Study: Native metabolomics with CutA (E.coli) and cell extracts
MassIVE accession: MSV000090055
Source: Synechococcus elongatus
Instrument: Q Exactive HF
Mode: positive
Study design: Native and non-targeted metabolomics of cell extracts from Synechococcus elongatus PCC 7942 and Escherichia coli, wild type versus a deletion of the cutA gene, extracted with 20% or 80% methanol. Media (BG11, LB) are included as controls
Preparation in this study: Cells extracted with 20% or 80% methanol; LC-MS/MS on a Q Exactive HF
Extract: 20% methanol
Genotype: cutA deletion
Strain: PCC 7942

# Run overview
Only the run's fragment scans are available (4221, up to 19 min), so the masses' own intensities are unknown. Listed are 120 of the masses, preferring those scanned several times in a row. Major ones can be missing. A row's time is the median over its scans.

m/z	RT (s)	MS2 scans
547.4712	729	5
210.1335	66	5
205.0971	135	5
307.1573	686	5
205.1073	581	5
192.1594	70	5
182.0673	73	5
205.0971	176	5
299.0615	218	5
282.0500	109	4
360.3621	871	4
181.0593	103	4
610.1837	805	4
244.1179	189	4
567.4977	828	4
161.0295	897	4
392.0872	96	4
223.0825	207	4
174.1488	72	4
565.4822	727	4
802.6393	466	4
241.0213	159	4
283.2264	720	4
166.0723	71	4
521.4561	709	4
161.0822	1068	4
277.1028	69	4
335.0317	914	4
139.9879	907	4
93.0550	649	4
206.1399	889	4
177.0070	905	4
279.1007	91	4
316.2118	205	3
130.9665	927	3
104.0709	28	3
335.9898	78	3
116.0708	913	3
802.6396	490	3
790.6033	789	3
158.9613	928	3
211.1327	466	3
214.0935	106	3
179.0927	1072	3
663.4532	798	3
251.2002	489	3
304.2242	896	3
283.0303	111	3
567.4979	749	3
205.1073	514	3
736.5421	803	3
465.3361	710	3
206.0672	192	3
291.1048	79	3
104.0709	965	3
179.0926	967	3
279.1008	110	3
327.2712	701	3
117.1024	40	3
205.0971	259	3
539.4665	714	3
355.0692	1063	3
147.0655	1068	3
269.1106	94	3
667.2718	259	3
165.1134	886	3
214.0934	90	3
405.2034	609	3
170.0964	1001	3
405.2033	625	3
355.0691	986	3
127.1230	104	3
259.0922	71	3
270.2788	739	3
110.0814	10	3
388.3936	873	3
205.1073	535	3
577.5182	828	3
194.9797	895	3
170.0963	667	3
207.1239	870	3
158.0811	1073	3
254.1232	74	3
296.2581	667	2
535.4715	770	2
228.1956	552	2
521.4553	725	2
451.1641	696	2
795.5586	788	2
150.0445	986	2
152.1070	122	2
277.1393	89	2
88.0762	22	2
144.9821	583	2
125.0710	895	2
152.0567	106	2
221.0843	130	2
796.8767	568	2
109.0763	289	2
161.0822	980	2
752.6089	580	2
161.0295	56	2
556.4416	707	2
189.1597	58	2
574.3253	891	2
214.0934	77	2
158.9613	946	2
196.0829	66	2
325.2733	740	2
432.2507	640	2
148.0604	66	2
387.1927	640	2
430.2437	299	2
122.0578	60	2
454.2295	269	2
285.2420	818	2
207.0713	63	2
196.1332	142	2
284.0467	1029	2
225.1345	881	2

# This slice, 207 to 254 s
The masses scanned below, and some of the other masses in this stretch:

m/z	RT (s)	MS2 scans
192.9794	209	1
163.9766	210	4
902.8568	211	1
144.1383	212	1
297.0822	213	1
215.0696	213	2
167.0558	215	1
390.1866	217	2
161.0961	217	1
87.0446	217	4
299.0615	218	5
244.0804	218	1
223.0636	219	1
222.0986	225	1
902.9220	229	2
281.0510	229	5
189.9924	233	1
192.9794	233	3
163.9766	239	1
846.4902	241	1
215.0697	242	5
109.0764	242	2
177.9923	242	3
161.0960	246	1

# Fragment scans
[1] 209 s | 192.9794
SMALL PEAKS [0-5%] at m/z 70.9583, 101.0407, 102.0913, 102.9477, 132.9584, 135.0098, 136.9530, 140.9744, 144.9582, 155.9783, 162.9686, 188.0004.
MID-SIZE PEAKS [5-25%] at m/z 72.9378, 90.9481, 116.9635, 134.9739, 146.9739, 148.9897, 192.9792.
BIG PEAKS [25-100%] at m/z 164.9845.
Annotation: Reads as inorganic or metal-containing ion.

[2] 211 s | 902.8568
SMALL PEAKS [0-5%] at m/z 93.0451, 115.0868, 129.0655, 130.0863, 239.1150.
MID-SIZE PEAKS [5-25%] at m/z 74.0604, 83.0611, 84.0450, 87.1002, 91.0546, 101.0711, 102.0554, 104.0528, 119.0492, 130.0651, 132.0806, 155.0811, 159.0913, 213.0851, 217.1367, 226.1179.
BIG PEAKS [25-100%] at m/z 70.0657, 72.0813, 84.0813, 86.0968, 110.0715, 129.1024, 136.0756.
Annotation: Fragments with one fitting formula: 136.0756 C8H10NO+, 132.0806 C9H10N+, 130.0651 C9H8N+, 129.1024 C6H13N2O+, 110.0715 C5H8N3+, 102.0554 C4H8NO2+, 101.0711 C4H9N2O+, 91.0546 C7H7+, 86.0968 C5H12N+, 84.0813 C5H10N+, 84.0450 C4H6NO+, 74.0604 C3H8NO+, 72.0813 C4H10N+, 70.0657 C4H8N+. Possible markers: 136.0756 (tyrosine immonium), 110.0715 (histidine immonium), 86.0968 (leucine or isoleucine immonium). No formula scored well. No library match.

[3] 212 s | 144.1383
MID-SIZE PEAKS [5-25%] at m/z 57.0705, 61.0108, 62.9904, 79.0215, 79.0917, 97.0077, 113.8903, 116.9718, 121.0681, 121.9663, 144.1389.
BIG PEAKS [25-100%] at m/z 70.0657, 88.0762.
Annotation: Ion C8H18NO+, likely [M+H]+ of C8H17NO; structure open.
Peak formulas, by exact mass:
  57.0705: C4H9+ loss of C4H9NO
  70.0657: C4H8N+ loss of C4H10O
  88.0762: C4H10NO+ loss of C4H8
  144.1389: C8H18NO+ precursor

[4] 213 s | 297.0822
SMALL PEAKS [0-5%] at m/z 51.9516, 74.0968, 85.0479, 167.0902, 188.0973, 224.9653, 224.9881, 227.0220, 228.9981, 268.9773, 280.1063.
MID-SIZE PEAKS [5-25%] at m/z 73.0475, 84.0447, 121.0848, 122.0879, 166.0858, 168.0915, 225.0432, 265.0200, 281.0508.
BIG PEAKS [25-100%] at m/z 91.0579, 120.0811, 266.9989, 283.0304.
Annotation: Likely iron adduct ion: FeC10H25O4S+.

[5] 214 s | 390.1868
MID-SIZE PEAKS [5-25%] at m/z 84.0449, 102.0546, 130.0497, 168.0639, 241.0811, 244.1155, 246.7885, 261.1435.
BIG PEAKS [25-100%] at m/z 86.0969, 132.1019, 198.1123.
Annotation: Ion C16H28N3O8+, likely [M+H]+ of C16H27N3O8; structure open.
Peak formulas, by exact mass:
  84.0449: C4H6NO+
  86.0969: C5H12N+
  102.0546: C4H8NO2+
  130.0497: C5H8NO3+
  132.1019: C6H14NO2+
  198.1123: C10H16NO3+ loss of C6H12N2O5
Candidates for C16H27N3O8 [M+H]+, with the chance of each:
  0.19 CC(C)CC(NC(=O)CCC(NC(=O)CCC(N)C(=O)O)C(=O)O)C(=O)O (in silico)
  0.81 not listed

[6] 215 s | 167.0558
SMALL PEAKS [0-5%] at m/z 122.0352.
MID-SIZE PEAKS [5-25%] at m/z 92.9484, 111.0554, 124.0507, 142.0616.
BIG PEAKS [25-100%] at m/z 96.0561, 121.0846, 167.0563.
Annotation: Best ion formula, uncertain: C6H7N4O2+. May be an in-source fragment.
Peak formulas, by exact mass:
  96.0561: C4H6N3+ loss of C2HNO2
  111.0554: C5H7N2O+ loss of CN2O
  122.0352: C5H4N3O+ loss of CH3NO
  124.0507: C5H6N3O+ loss of HNCO
  167.0563: C6H7N4O2+ precursor

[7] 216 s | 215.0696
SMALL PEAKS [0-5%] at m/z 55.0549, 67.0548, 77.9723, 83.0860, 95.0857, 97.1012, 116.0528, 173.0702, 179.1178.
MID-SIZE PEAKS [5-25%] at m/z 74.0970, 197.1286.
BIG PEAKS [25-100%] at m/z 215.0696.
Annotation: Fragments with one fitting formula: 95.0857 C7H11+, 74.0970 C4H12N+, 67.0548 C5H7+. No formula scored well. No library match.

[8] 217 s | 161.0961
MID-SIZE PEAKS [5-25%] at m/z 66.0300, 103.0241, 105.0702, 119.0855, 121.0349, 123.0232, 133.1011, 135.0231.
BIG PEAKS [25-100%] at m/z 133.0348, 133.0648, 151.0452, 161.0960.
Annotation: The ion is C11H13O+.
Peak formulas, by exact mass:
  105.0702: C8H9+ loss of C3H4O
  119.0855: C9H11+ loss of C2H2O
  133.0648: C9H9O+ loss of C2H4
  133.1011: C10H13+ loss of CO
  161.0960: C11H13O+ precursor
Candidates, with the chance of each:
  0.32 Ethyl 3-phenylpropionate, CCOC(=O)CCc1ccccc1 as [M+H-H2O]+
  0.04 3-(4-ethylphenyl)propanoic Acid, CCc1ccc(CCC(=O)O)cc1 as [M+H-H2O]+
  0.04 1-(4-ethylphenyl)prop-2-en-1-one, C=CC(=O)c1ccc(CC)cc1 as [M+H]+
  0.60 not listed

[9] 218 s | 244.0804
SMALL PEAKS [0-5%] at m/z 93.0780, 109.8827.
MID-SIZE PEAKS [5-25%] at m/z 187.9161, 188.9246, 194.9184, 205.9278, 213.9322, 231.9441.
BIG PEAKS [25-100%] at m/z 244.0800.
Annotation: Best ion formula, uncertain: C9H11N5NaO2+. Another ion of the same compound would help confirm this.

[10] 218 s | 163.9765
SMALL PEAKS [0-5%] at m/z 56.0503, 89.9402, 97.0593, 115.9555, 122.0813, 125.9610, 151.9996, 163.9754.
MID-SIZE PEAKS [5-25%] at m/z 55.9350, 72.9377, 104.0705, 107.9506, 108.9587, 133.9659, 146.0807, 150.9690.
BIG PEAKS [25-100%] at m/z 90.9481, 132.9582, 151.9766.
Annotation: Reads as inorganic or metal-containing ion.

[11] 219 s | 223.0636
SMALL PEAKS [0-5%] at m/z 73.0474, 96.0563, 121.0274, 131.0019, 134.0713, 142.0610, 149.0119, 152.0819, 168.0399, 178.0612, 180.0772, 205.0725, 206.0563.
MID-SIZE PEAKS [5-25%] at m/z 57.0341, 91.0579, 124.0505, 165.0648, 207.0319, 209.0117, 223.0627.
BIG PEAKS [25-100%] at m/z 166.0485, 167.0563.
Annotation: Fragments with one fitting formula: 124.0505 C5H6N3O+. No formula scored well. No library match.

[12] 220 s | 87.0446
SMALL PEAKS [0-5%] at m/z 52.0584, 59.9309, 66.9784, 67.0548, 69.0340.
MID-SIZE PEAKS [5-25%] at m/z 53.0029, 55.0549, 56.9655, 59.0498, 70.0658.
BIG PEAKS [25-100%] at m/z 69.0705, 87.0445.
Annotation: Neutral losses: CO to 59.0498. No formula scored well. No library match.

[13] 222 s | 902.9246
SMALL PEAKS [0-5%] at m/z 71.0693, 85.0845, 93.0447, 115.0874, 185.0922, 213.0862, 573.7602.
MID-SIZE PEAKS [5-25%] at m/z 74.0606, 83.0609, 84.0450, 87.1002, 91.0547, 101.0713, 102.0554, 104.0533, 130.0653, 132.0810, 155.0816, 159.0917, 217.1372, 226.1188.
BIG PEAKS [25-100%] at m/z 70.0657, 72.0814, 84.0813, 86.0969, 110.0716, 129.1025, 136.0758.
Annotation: Fragments with one fitting formula: 159.0917 C10H11N2+, 155.0816 C7H11N2O2+, 136.0758 C8H10NO+, 132.0810 C9H10N+, 130.0653 C9H8N+, 129.1025 C6H13N2O+, 110.0716 C5H8N3+, 102.0554 C4H8NO2+, 101.0713 C4H9N2O+, 91.0547 C7H7+, 86.0969 C5H12N+, 84.0813 C5H10N+, 84.0450 C4H6NO+, 83.0609 C4H7N2+, 74.0606 C3H8NO+, 72.0814 C4H10N+, 70.0657 C4H8N+. Possible markers: 159.0917 (tryptophan immonium), 136.0758 (tyrosine immonium), 110.0716 (histidine immonium). No formula scored well. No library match.

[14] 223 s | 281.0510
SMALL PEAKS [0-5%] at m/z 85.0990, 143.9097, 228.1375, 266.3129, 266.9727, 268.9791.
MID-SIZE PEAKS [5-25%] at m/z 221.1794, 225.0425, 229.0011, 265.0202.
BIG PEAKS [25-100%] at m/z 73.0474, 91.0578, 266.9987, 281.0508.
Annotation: Reads as siloxane background ion.

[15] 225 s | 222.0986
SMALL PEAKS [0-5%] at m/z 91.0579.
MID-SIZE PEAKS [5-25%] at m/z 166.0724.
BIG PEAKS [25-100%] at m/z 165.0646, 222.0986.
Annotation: Ion C9H12N5O2+, likely [M+H]+ of C9H11N5O2; structure open. Class: Pteridines and derivatives.
Peak formulas, by exact mass:
  165.0646: C6H7N5O+•
  166.0724: C6H8N5O+ loss of C3H4O
  222.0986: C9H12N5O2+ precursor
Candidates, with the chance of each:
  0.27 Isosepiapterin, CCC(=O)C1=Nc2c([nH]c(N)nc2=O)NC1 as [M+H]+
  0.03 Dihydrobiopterin, CC(O)C(O)C1=Nc2c([nH]c(N)nc2=O)NC1 as [M+H-H2O]+
  0.70 not listed

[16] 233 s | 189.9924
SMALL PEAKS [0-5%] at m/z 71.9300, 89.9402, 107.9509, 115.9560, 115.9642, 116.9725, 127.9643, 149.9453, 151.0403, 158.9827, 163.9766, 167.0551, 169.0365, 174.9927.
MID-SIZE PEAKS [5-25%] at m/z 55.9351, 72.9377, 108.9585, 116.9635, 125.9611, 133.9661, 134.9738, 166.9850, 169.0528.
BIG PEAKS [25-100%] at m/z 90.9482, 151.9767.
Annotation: Reads as inorganic or metal-containing ion.

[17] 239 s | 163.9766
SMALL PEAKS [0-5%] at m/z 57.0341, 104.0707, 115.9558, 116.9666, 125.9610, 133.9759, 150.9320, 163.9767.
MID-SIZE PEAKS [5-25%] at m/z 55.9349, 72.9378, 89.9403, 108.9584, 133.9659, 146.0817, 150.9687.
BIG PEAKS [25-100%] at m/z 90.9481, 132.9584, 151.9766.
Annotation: Reads as inorganic or metal-containing ion.

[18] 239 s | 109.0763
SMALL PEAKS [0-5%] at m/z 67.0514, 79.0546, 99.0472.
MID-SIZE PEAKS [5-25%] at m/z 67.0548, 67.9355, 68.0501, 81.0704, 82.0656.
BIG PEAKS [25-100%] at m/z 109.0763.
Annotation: Ion C6H9N2+, likely [M+H]+ of C6H8N2; structure open.
Peak formulas, by exact mass:
  67.0548: C5H7+ loss of CH2N2
  68.0501: C4H6N+ loss of C2H3N
  82.0656: C5H8N+ loss of HCN
  109.0763: C6H9N2+ precursor
Candidates for C6H8N2 [M+H]+, with the chance of each:
  0.13 2,6-dimethylpyrazine, Cc1cncc(C)n1
  0.06 2,4-dimethylpyrimidine, Cc1ccnc(C)n1
  0.04 2,3-dimethylpyrazine, Cc1nccnc1C
  0.03 2,5-dimethylpyrazine, Cc1cnc(C)cn1
  0.74 not listed

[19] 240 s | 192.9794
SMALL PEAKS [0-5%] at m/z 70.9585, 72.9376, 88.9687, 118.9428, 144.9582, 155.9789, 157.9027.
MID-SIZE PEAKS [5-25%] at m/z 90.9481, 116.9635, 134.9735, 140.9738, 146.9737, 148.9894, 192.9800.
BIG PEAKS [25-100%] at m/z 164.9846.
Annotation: Reads as inorganic or metal-containing ion.

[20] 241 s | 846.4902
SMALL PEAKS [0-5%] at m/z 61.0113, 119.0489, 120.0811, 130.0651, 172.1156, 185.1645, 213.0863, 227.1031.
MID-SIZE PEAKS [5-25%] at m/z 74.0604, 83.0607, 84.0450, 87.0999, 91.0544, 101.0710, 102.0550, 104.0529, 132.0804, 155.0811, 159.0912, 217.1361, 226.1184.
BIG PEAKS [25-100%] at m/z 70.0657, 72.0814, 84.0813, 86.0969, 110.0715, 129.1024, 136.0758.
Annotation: Fragments with one fitting formula: 136.0758 C8H10NO+, 129.1024 C6H13N2O+, 110.0715 C5H8N3+, 102.0550 C4H8NO2+, 101.0710 C4H9N2O+, 91.0544 C7H7+, 86.0969 C5H12N+, 84.0813 C5H10N+, 84.0450 C4H6NO+, 83.0607 C4H7N2+, 74.0604 C3H8NO+, 72.0814 C4H10N+, 70.0657 C4H8N+. Possible markers: 136.0758 (tyrosine immonium), 110.0715 (histidine immonium), 86.0969 (leucine or isoleucine immonium). No formula scored well. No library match.

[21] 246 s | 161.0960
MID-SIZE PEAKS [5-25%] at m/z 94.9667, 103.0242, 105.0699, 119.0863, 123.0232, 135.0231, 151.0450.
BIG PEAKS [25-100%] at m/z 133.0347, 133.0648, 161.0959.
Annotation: The ion is C11H13O+.

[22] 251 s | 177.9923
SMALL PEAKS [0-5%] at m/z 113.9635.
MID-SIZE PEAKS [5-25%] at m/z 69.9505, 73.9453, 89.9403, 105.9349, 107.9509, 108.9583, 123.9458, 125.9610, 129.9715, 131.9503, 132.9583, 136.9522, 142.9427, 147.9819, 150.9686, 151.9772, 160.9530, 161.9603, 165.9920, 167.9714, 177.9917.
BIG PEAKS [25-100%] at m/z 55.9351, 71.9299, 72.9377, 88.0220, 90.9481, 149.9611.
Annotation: Reads as inorganic or metal-containing ion.

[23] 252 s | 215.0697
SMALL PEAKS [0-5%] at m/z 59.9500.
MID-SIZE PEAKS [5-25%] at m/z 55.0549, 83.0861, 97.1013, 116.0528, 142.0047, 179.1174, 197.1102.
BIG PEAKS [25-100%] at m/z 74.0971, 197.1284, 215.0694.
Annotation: No formula scored well. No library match.

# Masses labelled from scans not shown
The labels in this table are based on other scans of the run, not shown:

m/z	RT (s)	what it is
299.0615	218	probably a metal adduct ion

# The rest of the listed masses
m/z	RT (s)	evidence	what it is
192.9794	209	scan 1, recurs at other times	probably an inorganic or metal-containing ion (perhaps background, or a peak's tail)
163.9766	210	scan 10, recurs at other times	probably an inorganic or metal-containing ion (perhaps background, or a peak's tail)
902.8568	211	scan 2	no label
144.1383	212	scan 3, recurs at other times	probably C8H17NO [M+H]+ (perhaps background, or a peak's tail)
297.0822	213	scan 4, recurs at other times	probably an iron adduct ion (perhaps background, or a peak's tail)
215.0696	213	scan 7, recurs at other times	no label (perhaps background, or a peak's tail)
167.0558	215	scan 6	tentatively C6H7N4O2+
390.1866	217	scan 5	probably C16H27N3O8 [M+H]+
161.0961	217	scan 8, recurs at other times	C11H13O+ (perhaps background, or a peak's tail)
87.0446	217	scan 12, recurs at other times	no label (perhaps background, or a peak's tail)
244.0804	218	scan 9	tentatively C9H11N5NaO2+
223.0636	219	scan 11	no label
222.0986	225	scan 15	probably C9H11N5O2 [M+H]+
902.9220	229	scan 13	no label
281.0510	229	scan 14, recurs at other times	probably a siloxane background ion (perhaps background, or a peak's tail)
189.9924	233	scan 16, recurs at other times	probably an inorganic or metal-containing ion (perhaps background, or a peak's tail)
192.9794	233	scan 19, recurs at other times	probably an inorganic or metal-containing ion (perhaps background, or a peak's tail)
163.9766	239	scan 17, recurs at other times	probably an inorganic or metal-containing ion (perhaps background, or a peak's tail)
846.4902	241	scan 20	no label
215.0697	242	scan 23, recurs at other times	no label (perhaps background, or a peak's tail)
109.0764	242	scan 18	probably C6H8N2 [M+H]+
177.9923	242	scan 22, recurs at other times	probably an inorganic or metal-containing ion (perhaps background, or a peak's tail)
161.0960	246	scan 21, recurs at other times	probably C11H13O+ (perhaps background, or a peak's tail)